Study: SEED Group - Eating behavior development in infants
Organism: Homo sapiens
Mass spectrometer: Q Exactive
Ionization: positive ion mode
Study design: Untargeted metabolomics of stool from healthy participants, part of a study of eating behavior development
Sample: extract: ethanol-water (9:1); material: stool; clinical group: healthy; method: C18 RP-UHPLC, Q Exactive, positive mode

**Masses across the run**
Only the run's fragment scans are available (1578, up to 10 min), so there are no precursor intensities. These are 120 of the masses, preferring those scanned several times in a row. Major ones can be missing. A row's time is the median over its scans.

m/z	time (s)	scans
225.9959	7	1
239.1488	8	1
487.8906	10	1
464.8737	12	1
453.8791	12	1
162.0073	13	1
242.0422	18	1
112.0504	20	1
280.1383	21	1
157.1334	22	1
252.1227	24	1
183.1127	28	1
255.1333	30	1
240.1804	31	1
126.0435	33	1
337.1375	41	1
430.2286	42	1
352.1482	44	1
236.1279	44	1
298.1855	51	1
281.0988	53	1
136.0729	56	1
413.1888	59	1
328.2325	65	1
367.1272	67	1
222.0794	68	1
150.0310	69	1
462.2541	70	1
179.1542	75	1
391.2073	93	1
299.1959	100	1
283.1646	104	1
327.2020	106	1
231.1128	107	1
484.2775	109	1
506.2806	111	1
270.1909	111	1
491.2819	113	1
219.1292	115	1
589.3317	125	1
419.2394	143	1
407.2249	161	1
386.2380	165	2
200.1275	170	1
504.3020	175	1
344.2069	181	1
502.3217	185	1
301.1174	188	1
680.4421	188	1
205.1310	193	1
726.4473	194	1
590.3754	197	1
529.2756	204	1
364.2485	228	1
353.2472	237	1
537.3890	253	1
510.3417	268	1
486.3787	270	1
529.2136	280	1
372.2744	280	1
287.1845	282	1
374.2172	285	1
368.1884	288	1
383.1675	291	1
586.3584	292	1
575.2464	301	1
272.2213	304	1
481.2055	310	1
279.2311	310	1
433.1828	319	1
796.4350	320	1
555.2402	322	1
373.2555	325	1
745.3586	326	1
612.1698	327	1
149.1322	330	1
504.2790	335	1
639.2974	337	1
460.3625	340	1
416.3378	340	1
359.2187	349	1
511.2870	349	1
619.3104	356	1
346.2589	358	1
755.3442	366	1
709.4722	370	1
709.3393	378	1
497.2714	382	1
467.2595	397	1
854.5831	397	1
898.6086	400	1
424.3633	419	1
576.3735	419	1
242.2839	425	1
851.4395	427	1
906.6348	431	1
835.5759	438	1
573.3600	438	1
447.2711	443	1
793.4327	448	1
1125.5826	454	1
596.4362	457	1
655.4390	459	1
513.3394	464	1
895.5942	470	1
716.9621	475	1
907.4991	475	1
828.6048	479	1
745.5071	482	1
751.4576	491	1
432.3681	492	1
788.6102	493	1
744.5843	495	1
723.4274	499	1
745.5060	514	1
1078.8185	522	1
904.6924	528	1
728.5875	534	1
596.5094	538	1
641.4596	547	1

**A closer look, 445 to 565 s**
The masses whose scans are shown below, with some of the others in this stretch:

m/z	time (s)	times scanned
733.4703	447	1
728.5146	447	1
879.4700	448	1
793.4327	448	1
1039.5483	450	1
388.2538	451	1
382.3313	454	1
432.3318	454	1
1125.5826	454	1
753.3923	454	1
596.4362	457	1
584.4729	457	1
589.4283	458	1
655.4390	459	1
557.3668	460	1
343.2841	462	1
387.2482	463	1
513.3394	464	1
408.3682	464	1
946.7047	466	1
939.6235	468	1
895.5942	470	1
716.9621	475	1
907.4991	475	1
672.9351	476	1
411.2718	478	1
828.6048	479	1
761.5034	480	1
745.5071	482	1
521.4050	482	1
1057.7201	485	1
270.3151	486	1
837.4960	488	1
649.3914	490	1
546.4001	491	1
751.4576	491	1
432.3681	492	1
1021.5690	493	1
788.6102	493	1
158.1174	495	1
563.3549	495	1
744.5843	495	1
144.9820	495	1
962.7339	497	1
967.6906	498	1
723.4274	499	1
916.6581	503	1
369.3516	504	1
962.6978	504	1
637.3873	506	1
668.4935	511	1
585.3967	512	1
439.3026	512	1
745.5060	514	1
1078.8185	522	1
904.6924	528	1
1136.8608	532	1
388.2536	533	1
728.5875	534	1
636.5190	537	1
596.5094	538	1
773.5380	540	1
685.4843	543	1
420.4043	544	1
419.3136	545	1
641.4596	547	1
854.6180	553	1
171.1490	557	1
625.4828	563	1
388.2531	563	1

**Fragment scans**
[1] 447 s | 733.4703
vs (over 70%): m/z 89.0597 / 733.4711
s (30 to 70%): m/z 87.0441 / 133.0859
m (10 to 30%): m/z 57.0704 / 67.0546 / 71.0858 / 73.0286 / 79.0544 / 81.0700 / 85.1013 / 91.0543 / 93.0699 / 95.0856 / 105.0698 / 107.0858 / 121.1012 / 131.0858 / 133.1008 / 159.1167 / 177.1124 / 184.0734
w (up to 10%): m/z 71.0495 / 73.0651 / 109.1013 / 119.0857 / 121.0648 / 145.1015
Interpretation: [M+Na]+ of C36H70O13; a weak lead is CCCCCCCC(=O)OCCOCCOCCOCCOCCOCCOCCOCCOCCOCCOC(=O)C(CC)CCCC or something close to it. Another ion of the same compound would help confirm this.
Peaks: 57.0704: C4H9+ | 67.0546: C5H7+ | 71.0495: C4H7O+ | 71.0858: C5H11+ | 73.0286: C3H5O2+ | 73.0651: C4H9O+ | 79.0544: C6H7+ | 81.0700: C6H9+ | 85.1013: C6H13+ | 87.0441: C4H7O2+ | 89.0597: C4H9O2+ | 91.0543: C7H7+ | 93.0699: C7H9+ | 95.0856: C7H11+ | 105.0698: C8H9+ | 107.0858: C8H11+ | 109.1013: C8H13+ | 119.0857: C9H11+ | 121.0648: C8H9O+ | 121.1012: C9H13+ | 131.0858: C10H11+ | 145.1015: C11H13+ | 159.1167: C12H15+ | 177.1124: C8H17O4+ | 733.4711: C36H70NaO13+ precursor

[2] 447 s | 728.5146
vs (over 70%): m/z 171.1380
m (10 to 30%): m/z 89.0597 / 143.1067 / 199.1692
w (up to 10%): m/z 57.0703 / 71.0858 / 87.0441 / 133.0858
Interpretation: Appears at about the same time as scan 1, and the two masses fit one molecule, C36H70O13, as [M+Na]+ there and [M+NH4]+ here. That would make the ion C36H74NO13+.
Peaks: 57.0703: C4H9+ | 71.0858: C5H11+ | 87.0441: C4H7O2+ | 89.0597: C4H9O2+ | 143.1067: C8H15O2+ | 171.1380: C10H19O2+ | 199.1692: C12H23O2+
Chance of each structure for C36H70O13 [M+NH4]+: CCCCCCCCCC(=O)OCCOCCOCCOCCOCCOCCOCCOCCOCCOCCOC(=O)CCCCC: 16% | CCCCC(CC)C(=O)OCCOCCOCCOCCOCCOCCOCCOCCOCCOCCOC(=O)C(CC)CCCC: 11% | CCCCCCCC(=O)OCCOCCOCCOCCOCCOCCOCCOCCOCCOCCOC(=O)C(CC)CCCC: 6% | CCCCCCCC(=O)OCCOCCOCCOCCOCCOCCOCCOCCOCCOCCOC(=O)CCCCCCC: 3% | other: 64%

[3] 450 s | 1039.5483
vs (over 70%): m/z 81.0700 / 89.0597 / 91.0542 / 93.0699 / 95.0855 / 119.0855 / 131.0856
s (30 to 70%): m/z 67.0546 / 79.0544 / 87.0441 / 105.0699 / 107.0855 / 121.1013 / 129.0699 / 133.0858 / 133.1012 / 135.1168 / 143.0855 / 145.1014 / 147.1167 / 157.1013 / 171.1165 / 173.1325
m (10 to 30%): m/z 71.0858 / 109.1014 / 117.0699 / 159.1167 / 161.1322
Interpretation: Fragments with one fitting formula: 173.1325 C13H17+, 171.1165 C13H15+, 161.1322 C12H17+, 159.1167 C12H15+, 157.1013 C12H13+, 147.1167 C11H15+, 145.1014 C11H13+, 143.0855 C11H11+, 135.1168 C10H15+, 131.0856 C10H11+, 129.0699 C10H9+, 121.1013 C9H13+, 119.0855 C9H11+, 117.0699 C9H9+, 109.1014 C8H13+, 107.0855 C8H11+, 105.0699 C8H9+, 95.0855 C7H11+, 93.0699 C7H9+, 91.0542 C7H7+, 89.0597 C4H9O2+, 87.0441 C4H7O2+, 81.0700 C6H9+, 79.0544 C6H7+, 71.0858 C5H11+, 67.0546 C5H7+. Possible markers: 91.0542 (benzyl or tropylium), 89.0597 (polyethylene glycol unit). No formula scored well. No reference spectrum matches.

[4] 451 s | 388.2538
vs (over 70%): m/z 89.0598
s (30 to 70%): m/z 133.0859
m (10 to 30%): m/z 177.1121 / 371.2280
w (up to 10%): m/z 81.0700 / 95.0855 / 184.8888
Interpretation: [M+NH4]+ of C16H34O9, probably Octaethylene glycol, OCCOCCOCCOCCOCCOCCOCCOCCO. Likely class: Organooxygen compounds.
Peaks: 81.0700: C6H9+ | 89.0598: C4H9O2+ | 95.0855: C7H11+ | 177.1121: C8H17O4+ | 371.2280: C16H35O9+ (loss of NH3)
Chance of each structure for C16H34O9 [M+NH4]+: Octaethylene glycol, OCCOCCOCCOCCOCCOCCOCCOCCO: 90% | other: 10%

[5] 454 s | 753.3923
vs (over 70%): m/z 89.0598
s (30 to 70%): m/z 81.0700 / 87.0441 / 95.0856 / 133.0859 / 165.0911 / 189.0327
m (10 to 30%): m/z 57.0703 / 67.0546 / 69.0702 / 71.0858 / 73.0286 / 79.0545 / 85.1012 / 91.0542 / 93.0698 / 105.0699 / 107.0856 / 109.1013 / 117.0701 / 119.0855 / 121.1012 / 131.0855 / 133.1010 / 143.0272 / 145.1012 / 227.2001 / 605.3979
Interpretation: Fragments with one fitting formula: 145.1012 C11H13+, 131.0855 C10H11+, 121.1012 C9H13+, 119.0855 C9H11+, 117.0701 C9H9+, 109.1013 C8H13+, 107.0856 C8H11+, 105.0699 C8H9+, 95.0856 C7H11+, 93.0698 C7H9+, 91.0542 C7H7+, 89.0598 C4H9O2+, 87.0441 C4H7O2+, 85.1012 C6H13+, 81.0700 C6H9+, 79.0545 C6H7+, 73.0286 C3H5O2+, 71.0858 C5H11+, 69.0702 C5H9+, 67.0546 C5H7+, 57.0703 C4H9+. Possible markers: 91.0542 (benzyl or tropylium), 89.0598 (polyethylene glycol unit). No formula scored well. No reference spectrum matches.

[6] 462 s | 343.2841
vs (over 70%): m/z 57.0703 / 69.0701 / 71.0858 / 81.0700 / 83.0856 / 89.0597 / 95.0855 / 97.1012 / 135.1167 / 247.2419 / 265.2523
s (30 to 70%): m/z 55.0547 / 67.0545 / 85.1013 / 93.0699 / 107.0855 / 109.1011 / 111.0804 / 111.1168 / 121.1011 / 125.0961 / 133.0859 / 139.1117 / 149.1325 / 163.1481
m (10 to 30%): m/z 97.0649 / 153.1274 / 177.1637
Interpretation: [M+H]+ of C20H38O4; a weak lead is 9-acetyloxyoctadecanoic acid, CCCCCCCCCC(CCCCCCCC(=O)O)OC(C)=O or something close to it. Likely class: Fatty Acyls.
Peaks: 55.0547: C4H7+ | 57.0703: C4H9+ | 67.0545: C5H7+ | 69.0701: C5H9+ | 71.0858: C5H11+ | 81.0700: C6H9+ | 83.0856: C6H11+ | 85.1013: C6H13+ | 93.0699: C7H9+ | 95.0855: C7H11+ | 97.0649: C6H9O+ | 97.1012: C7H13+ | 107.0855: C8H11+ | 109.1011: C8H13+ | 111.0804: C7H11O+ | 111.1168: C8H15+ | 121.1011: C9H13+ | 125.0961: C8H13O+ | 135.1167: C10H15+ | 139.1117: C9H15O+ | 149.1325: C11H17+ | 153.1274: C10H17O+ (loss of C10H22O3) | 163.1481: C12H19+ | 177.1637: C13H21+ | 247.2419: C18H31+ | 265.2523: C18H33O+ (loss of C2H6O3)
Chance of each structure for C20H38O4 [M+H]+: 9-acetyloxyoctadecanoic acid, CCCCCCCCCC(CCCCCCCC(=O)O)OC(C)=O: 9% | 12-acetyloxyoctadecanoic acid, CCCCCCC(CCCCCCCCCCC(=O)O)OC(C)=O: 7% | 8-acetyloxyoctadecanoic acid, CCCCCCCCCCC(CCCCCCC(=O)O)OC(C)=O: 5% | 10-acetyloxyoctadecanoic acid, CCCCCCCCC(CCCCCCCCC(=O)O)OC(C)=O: 3% | other: 76%

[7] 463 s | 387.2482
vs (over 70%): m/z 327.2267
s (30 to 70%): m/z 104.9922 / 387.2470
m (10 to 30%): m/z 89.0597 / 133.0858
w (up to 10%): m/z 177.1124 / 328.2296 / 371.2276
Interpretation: Appears at about the same time as scan 6, and the two masses fit one molecule, C20H38O4, as [M+H]+ there and [M+2Na-H]+ here. From this scan alone: Mass differences fit C2H4O2 to 327.2267. Fragments with one fitting formula: 89.0597 C4H9O2+. Possible markers: 89.0597 (polyethylene glycol unit). No formula scored well. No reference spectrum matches.

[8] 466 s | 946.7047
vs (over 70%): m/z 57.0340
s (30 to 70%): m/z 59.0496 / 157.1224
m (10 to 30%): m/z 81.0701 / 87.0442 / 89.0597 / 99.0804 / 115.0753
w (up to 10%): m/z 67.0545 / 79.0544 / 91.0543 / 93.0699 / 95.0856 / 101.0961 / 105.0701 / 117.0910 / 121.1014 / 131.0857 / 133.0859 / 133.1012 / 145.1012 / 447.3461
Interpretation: Fragments with one fitting formula: 157.1224 C9H17O2+, 131.0857 C10H11+, 117.0910 C6H13O2+, 115.0753 C6H11O2+, 101.0961 C6H13O+, 99.0804 C6H11O+, 95.0856 C7H11+, 93.0699 C7H9+, 91.0543 C7H7+, 89.0597 C4H9O2+, 87.0442 C4H7O2+, 81.0701 C6H9+, 79.0544 C6H7+, 67.0545 C5H7+, 59.0496 C3H7O+, 57.0340 C3H5O+. Possible markers: 89.0597 (polyethylene glycol unit). No formula scored well. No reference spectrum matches.

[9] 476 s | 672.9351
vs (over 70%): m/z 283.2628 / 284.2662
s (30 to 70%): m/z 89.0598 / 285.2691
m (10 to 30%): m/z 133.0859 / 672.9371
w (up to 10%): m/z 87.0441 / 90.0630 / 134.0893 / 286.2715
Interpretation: Fragments with one fitting formula: 89.0598 C4H9O2+. Possible markers: 89.0598 (polyethylene glycol unit). No formula scored well. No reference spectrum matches.

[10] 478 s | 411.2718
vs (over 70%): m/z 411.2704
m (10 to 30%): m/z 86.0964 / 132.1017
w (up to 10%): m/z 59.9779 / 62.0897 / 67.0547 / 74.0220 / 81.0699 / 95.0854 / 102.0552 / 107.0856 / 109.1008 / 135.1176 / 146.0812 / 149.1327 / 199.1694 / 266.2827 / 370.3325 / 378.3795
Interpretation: Fragments with one fitting formula: 149.1327 C11H17+, 146.0812 C6H12NO3+, 109.1008 C8H13+, 107.0856 C8H11+, 102.0552 C4H8NO2+, 95.0854 C7H11+, 86.0964 C5H12N+, 81.0699 C6H9+, 67.0547 C5H7+. Possible markers: 86.0964 (leucine or isoleucine immonium). No formula scored well. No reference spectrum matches.

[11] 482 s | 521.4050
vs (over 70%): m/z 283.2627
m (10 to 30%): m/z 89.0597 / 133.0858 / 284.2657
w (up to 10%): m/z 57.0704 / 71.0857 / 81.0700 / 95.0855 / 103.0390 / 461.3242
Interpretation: [M+H]+ of C28H56O8; a weak lead is CCCCCCCCCCCCCCCC(=O)OCCOCCOCCOCCOCCOCCO or something close to it. Likely class: Fatty Acyls.
Peaks: 57.0704: C4H9+ | 71.0857: C5H11+ | 81.0700: C6H9+ | 95.0855: C7H11+ | 103.0390: C4H7O3+ | 283.2627: C18H35O2+

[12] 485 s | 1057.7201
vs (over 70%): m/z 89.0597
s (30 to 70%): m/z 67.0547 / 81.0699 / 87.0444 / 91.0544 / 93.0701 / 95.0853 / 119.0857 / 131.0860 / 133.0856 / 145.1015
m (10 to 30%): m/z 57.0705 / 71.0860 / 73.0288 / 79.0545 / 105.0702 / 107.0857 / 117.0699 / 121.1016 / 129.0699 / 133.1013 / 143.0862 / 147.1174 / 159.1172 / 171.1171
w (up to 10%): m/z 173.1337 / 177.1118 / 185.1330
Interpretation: [M+Na]+ of C52H106O19; a weak lead is CCCCCCCCCCCCCCCCOCCOCCOCCOCCOCCOCCOCCOCCOCCOCCOCCOCCOCCOCCOCCOCCOCCOCCO or something close to it. Likely class: Organooxygen compounds. Another ion of the same compound would help confirm this.
Peaks: 57.0705: C4H9+ | 67.0547: C5H7+ | 71.0860: C5H11+ | 73.0288: C3H5O2+ | 79.0545: C6H7+ | 81.0699: C6H9+ | 87.0444: C4H7O2+ | 89.0597: C4H9O2+ | 91.0544: C7H7+ | 93.0701: C7H9+ | 95.0853: C7H11+ | 105.0702: C8H9+ | 107.0857: C8H11+ | 117.0699: C9H9+ | 119.0857: C9H11+ | 121.1016: C9H13+ | 129.0699: C10H9+ | 131.0860: C10H11+ | 143.0862: C11H11+ | 145.1015: C11H13+ | 147.1174: C11H15+ | 159.1172: C12H15+ | 171.1171: C13H15+ | 177.1118: C8H17O4+ | 185.1330: C14H17+

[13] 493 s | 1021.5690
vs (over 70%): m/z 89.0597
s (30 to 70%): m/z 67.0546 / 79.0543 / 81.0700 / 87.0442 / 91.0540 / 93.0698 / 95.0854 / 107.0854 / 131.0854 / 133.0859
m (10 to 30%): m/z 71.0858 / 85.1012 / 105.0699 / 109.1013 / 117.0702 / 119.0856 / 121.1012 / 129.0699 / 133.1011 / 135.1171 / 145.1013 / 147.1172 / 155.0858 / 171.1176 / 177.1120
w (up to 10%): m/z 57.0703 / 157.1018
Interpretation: Fragments with one fitting formula: 171.1176 C13H15+, 157.1018 C12H13+, 155.0858 C12H11+, 147.1172 C11H15+, 145.1013 C11H13+, 135.1171 C10H15+, 131.0854 C10H11+, 129.0699 C10H9+, 121.1012 C9H13+, 119.0856 C9H11+, 117.0702 C9H9+, 109.1013 C8H13+, 107.0854 C8H11+, 105.0699 C8H9+, 95.0854 C7H11+, 93.0698 C7H9+, 91.0540 C7H7+, 89.0597 C4H9O2+, 87.0442 C4H7O2+, 85.1012 C6H13+, 81.0700 C6H9+, 79.0543 C6H7+, 71.0858 C5H11+, 67.0546 C5H7+, 57.0703 C4H9+. Possible markers: 91.0540 (benzyl or tropylium), 89.0597 (polyethylene glycol unit). No formula scored well. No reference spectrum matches.

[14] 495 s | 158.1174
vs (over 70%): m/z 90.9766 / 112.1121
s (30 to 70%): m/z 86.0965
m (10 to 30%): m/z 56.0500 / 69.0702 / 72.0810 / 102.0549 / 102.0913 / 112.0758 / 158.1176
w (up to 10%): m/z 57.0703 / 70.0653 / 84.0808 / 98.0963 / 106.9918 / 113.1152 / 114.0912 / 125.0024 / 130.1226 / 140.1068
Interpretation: Ion C8H16NO2+, likely [M+H]+ of C8H15NO2; structure open. Likely class: Carboxylic acids and derivatives.
Peaks: 56.0500: C3H6N+ (loss of C5H10O2) | 57.0703: C4H9+ (loss of C4H7NO2) | 69.0702: C5H9+ (loss of C3H7NO2) | 70.0653: C4H8N+ (loss of C4H8O2) | 72.0810: C4H10N+ (loss of C4H6O2) | 84.0808: C5H10N+ (loss of C3H6O2) | 86.0965: C5H12N+ (loss of C3H4O2) | 98.0963: C6H12N+ (loss of C2H4O2) | 102.0549: C4H8NO2+ (loss of C4H8) | 102.0913: C5H12NO+ (loss of C3H4O) | 112.0758: C6H10NO+ (loss of C2H6O) | 112.1121: C7H14N+ (loss of CH2O2) | 114.0912: C6H12NO+ (loss of C2H4O) | 130.1226: C7H16NO+ (loss of CO) | 140.1068: C8H14NO+ (loss of H2O) | 158.1176: C8H16NO2+ precursor
Chance of each structure for C8H15NO2 [M+H]+: 2-(ethenylamino)-4-methylpentanoic acid, C=CNC(CC(C)C)C(=O)O: 7% | 2-methyl-4-(2-methylpropyl)-1,3-oxazolidin-5-one, CC(C)CC1NC(C)OC1=O: 7% | other: 86%

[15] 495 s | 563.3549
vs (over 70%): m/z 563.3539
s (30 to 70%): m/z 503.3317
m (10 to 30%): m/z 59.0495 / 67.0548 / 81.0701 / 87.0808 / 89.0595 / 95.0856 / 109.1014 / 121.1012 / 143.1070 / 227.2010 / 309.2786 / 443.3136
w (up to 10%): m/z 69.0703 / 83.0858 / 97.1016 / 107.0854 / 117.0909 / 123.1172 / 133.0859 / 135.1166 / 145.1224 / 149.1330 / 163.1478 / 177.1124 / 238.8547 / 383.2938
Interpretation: Ion C30H52NaO8+, likely [M+Na]+ of C30H52O8; structure open.
Peaks: 59.0495: C3H7O+ | 67.0548: C5H7+ | 69.0703: C5H9+ | 81.0701: C6H9+ | 83.0858: C6H11+ | 87.0808: C5H11O+ | 95.0856: C7H11+ | 97.1016: C7H13+ | 107.0854: C8H11+ | 109.1014: C8H13+ | 117.0909: C6H13O2+ | 121.1012: C9H13+ | 123.1172: C9H15+ | 135.1166: C10H15+ | 143.1070: C8H15O2+ | 145.1224: C8H17O2+ | 149.1330: C11H17+ | 163.1478: C12H19+ | 227.2010: C14H27O2+ | 309.2786: C20H37O2+ | 383.2938: C24H40NaO2+ (loss of C6H12O6) | 563.3539: C30H52NaO8+ precursor

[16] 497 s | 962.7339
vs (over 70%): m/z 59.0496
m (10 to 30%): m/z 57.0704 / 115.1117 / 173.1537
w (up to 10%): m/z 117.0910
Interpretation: Fragments with one fitting formula: 173.1537 C10H21O2+, 117.0910 C6H13O2+, 115.1117 C7H15O+, 59.0496 C3H7O+, 57.0704 C4H9+. No formula scored well. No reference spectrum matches.

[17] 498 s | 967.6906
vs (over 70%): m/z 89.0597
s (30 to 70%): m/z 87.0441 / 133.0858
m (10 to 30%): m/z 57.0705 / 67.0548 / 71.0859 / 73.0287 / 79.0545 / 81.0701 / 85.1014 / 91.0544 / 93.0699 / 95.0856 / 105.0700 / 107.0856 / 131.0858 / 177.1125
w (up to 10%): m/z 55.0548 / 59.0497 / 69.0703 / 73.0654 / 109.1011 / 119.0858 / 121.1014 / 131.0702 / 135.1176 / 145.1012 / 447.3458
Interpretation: Fragments with one fitting formula: 145.1012 C11H13+, 131.0858 C10H11+, 121.1014 C9H13+, 119.0858 C9H11+, 107.0856 C8H11+, 105.0700 C8H9+, 95.0856 C7H11+, 93.0699 C7H9+, 91.0544 C7H7+, 89.0597 C4H9O2+, 87.0441 C4H7O2+, 85.1014 C6H13+, 81.0701 C6H9+, 79.0545 C6H7+, 73.0654 C4H9O+, 73.0287 C3H5O2+, 71.0859 C5H11+, 67.0548 C5H7+, 57.0705 C4H9+. Possible markers: 89.0597 (polyethylene glycol unit). No formula scored well. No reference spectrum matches.

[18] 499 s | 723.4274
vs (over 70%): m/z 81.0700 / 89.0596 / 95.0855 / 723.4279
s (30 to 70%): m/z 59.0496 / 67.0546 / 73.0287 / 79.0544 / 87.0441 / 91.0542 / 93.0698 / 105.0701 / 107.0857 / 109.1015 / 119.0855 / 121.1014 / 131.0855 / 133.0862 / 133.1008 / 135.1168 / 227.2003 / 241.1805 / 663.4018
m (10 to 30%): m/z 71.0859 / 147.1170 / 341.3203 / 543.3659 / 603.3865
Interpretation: Mass differences fit C6H12O6 to 543.3659. Fragments with one fitting formula: 147.1170 C11H15+, 135.1168 C10H15+, 131.0855 C10H11+, 121.1014 C9H13+, 119.0855 C9H11+, 109.1015 C8H13+, 107.0857 C8H11+, 105.0701 C8H9+, 95.0855 C7H11+, 93.0698 C7H9+, 91.0542 C7H7+, 89.0596 C4H9O2+, 87.0441 C4H7O2+, 81.0700 C6H9+, 79.0544 C6H7+, 73.0287 C3H5O2+, 71.0859 C5H11+, 67.0546 C5H7+, 59.0496 C3H7O+. Possible markers: 91.0542 (benzyl or tropylium), 89.0596 (polyethylene glycol unit). Candidate ion formulas, none certain: C34H63N2O14+ 0.13; C39H63O12+ 0.10. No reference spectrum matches.

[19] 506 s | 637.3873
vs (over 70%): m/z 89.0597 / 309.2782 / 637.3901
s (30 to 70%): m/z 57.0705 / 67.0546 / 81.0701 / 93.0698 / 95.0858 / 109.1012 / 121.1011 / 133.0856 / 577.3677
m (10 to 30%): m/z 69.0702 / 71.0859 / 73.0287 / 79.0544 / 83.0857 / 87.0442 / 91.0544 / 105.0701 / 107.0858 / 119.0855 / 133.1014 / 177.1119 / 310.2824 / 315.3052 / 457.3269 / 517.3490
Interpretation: Tentative composition C33H58NaO10+.
Peaks: 57.0705: C4H9+ | 67.0546: C5H7+ | 69.0702: C5H9+ | 71.0859: C5H11+ | 73.0287: C3H5O2+ | 79.0544: C6H7+ | 81.0701: C6H9+ | 83.0857: C6H11+ | 87.0442: C4H7O2+ | 89.0597: C4H9O2+ | 91.0544: C7H7+ | 93.0698: C7H9+ | 95.0858: C7H11+ | 105.0701: C8H9+ | 107.0858: C8H11+ | 109.1012: C8H13+ | 119.0855: C9H11+ | 121.1011: C9H13+ | 177.1119: C8H17O4+ | 309.2782: C20H37O2+ | 315.3052: C23H39+ | 457.3269: C27H46NaO4+ (loss of C6H12O6) | 517.3490: C29H50NaO6+ (loss of C4H8O4) | 637.3901: C33H58NaO10+ precursor

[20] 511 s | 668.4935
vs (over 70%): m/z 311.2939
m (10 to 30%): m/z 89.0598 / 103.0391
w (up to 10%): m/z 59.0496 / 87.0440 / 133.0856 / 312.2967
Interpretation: [M+NH4]+ of C34H66O11; probably CCCCCCCCCCCCCCCCCC(=O)OCCOCCOCCOCCOCCOCCOCCOCC(=O)O or a near isomer. Likely class: Carboxylic acids and derivatives.
Peaks: 59.0496: C3H7O+ | 87.0440: C4H7O2+ | 89.0598: C4H9O2+ | 103.0391: C4H7O3+ | 311.2939: C20H39O2+

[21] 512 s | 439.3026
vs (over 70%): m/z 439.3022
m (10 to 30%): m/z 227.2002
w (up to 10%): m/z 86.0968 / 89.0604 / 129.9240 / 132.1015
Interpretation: Fragments with one fitting formula: 89.0604 C4H9O2+, 86.0968 C5H12N+. Possible markers: 86.0968 (leucine or isoleucine immonium). No formula scored well. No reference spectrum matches.

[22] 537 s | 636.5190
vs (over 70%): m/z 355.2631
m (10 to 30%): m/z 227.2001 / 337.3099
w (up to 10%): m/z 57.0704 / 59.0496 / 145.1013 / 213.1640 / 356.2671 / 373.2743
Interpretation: The ion is C38H70NO6+. Some main peaks are unassigned, so the spectrum may be mixed.

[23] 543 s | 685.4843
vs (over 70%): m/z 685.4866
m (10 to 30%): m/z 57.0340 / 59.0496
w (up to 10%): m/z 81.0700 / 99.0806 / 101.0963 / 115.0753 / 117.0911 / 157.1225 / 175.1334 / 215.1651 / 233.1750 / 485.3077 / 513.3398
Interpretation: Ion C36H70NaO10+, likely [M+Na]+ of C36H70O10; structure open. Another ion of the same compound would help confirm this.
Peaks: 57.0340: C3H5O+ | 59.0496: C3H7O+ | 81.0700: C6H9+ | 99.0806: C6H11O+ | 101.0963: C6H13O+ | 115.0753: C6H11O2+ | 117.0911: C6H13O2+ | 157.1225: C9H17O2+ | 175.1334: C9H19O3+ | 215.1651: C12H23O3+ | 233.1750: C12H25O4+ | 485.3077: C24H46NaO8+ | 513.3398: C26H50NaO8+ (loss of C10H20O2) | 685.4866: C36H70NaO10+ precursor

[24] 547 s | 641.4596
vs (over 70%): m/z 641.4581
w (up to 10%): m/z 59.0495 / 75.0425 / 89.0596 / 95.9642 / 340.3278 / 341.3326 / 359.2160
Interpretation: The ion is C34H66NaO9+. Another ion of the same compound would help confirm this.

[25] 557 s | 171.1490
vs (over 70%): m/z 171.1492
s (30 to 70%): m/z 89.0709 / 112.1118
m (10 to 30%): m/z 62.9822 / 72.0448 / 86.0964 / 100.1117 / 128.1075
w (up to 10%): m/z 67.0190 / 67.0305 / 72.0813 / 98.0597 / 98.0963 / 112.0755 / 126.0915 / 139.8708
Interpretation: Ion C9H19N2O+, likely [M+H]+ of C9H18N2O; structure open.
Peaks: 72.0448: C3H6NO+ (loss of C6H13N) | 72.0813: C4H10N+ (loss of C5H9NO) | 86.0964: C5H12N+ (loss of C4H7NO) | 89.0709: C3H9N2O+ (loss of C6H10) | 98.0597: C5H8NO+ (loss of C4H11N) | 98.0963: C6H12N+ (loss of C3H7NO) | 100.1117: C6H14N+ (loss of C3H5NO) | 112.0755: C6H10NO+ (loss of C3H9N) | 112.1118: C7H14N+ (loss of C2H5NO) | 126.0915: C7H12NO+ (loss of C2H7N) | 128.1075: C7H14NO+ (loss of C2H5N) | 171.1492: C9H19N2O+ precursor

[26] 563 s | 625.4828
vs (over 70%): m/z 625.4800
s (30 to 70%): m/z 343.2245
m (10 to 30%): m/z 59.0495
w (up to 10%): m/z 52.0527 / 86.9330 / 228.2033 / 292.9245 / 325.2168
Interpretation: Tentative composition C40H65O5+.

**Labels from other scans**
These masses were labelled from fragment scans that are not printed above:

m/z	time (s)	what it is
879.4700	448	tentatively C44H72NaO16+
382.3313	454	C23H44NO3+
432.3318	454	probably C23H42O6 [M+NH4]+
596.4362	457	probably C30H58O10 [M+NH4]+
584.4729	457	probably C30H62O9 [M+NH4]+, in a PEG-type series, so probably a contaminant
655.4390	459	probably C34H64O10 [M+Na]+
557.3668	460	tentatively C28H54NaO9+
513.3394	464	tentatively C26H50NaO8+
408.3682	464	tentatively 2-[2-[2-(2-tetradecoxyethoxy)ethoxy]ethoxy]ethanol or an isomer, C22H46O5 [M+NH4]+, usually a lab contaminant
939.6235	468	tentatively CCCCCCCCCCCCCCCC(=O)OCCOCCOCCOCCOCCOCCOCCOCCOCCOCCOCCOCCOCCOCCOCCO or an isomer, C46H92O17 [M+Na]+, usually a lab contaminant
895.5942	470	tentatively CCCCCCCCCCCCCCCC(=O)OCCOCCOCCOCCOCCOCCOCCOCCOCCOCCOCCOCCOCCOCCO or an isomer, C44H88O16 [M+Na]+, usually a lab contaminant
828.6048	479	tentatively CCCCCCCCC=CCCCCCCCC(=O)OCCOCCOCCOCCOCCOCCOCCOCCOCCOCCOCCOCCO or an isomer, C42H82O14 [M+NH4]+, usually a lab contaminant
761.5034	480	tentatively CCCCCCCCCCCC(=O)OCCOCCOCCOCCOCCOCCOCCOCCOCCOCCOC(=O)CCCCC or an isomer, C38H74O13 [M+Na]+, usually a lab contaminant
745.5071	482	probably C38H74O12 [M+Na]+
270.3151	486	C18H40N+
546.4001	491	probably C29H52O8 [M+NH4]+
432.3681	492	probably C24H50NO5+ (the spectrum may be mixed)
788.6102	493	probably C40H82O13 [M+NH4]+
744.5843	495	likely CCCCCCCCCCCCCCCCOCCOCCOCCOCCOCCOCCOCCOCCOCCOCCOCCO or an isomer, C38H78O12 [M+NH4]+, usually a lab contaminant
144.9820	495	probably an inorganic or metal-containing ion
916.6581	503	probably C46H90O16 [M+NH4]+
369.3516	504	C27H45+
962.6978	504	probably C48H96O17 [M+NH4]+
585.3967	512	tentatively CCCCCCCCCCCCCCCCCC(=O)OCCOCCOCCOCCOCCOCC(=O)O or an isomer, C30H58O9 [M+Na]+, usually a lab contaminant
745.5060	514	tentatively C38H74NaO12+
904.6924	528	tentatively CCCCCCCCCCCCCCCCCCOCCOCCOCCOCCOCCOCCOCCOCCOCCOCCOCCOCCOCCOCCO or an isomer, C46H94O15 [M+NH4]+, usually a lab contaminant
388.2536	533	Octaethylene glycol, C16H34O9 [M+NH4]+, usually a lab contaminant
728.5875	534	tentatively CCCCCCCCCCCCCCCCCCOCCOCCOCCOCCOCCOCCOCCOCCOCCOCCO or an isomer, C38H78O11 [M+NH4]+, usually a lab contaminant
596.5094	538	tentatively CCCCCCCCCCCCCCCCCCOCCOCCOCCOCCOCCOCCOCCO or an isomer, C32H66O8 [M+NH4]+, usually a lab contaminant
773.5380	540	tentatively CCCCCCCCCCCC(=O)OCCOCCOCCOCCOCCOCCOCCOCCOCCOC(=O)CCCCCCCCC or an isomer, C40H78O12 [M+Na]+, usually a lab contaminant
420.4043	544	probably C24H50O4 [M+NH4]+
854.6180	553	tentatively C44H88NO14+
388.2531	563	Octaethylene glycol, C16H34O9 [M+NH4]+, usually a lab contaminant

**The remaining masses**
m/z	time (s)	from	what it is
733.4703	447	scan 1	tentatively CCCCCCCC(=O)OCCOCCOCCOCCOCCOCCOCCOCCOCCOCCOC(=O)C(CC)CCCC or an isomer, C36H70O13 [M+Na]+, usually a lab contaminant
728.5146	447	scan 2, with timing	probably [M+NH4]+ of the molecule that gives 733.4703 (C36H70O13), usually a lab contaminant
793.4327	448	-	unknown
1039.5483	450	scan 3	unknown
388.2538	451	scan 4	likely Octaethylene glycol, C16H34O9 [M+NH4]+, usually a lab contaminant
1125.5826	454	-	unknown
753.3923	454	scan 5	unknown
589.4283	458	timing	probably [M+Na]+ of the molecule that gives 584.4729 (C30H62O9), in a PEG-type series, so probably a contaminant
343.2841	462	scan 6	tentatively 9-acetyloxyoctadecanoic acid or an isomer, C20H38O4 [M+H]+
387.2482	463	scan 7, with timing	probably [M+2Na-H]+ of the molecule that gives 343.2841 (tentatively 9-acetyloxyoctadecanoic acid or an isomer)
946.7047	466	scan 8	unknown
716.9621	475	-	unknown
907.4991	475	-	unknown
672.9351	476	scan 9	unknown
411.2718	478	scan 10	unknown
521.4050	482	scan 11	tentatively CCCCCCCCCCCCCCCC(=O)OCCOCCOCCOCCOCCOCCO or an isomer, C28H56O8 [M+H]+, usually a lab contaminant
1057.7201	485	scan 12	tentatively CCCCCCCCCCCCCCCCOCCOCCOCCOCCOCCOCCOCCOCCOCCOCCOCCOCCOCCOCCOCCOCCOCCOCCO or an isomer, C52H106O19 [M+Na]+, usually a lab contaminant
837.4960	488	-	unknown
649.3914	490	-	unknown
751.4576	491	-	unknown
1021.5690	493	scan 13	unknown
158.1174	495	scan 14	probably C8H15NO2 [M+H]+
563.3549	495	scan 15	probably C30H52O8 [M+Na]+
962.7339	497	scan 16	unknown
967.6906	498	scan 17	unknown
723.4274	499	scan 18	unknown
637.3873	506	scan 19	tentatively C33H58NaO10+
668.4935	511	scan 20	likely CCCCCCCCCCCCCCCCCC(=O)OCCOCCOCCOCCOCCOCCOCCOCC(=O)O or an isomer, C34H66O11 [M+NH4]+, usually a lab contaminant
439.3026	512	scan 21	unknown
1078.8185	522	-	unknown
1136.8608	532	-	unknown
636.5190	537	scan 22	probably C38H70NO6+ (the spectrum may be mixed)
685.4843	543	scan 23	probably C36H70O10 [M+Na]+
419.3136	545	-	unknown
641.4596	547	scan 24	probably C34H66NaO9+
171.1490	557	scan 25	probably C9H18N2O [M+H]+
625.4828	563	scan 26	tentatively C40H65O5+

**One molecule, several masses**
- At 447 s, 2 masses probably come from one molecule, tentatively CCCCCCCC(=O)OCCOCCOCCOCCOCCOCCOCCOCCOCCOCCOC(=O)C(CC)CCCC or an isomer (C36H70O13), usually a lab contaminant: 733.4703 [M+Na]+ and 728.5146 [M+NH4]+.
- At 457 s, 2 masses probably come from one molecule, C30H62O9, in a PEG-type series, so probably a contaminant: 584.4729 [M+NH4]+ and 589.4283 [M+Na]+.
- At 462 s, 2 masses probably come from one molecule, tentatively 9-acetyloxyoctadecanoic acid or an isomer (C20H38O4): 343.2841 [M+H]+ and 387.2482 [M+2Na-H]+.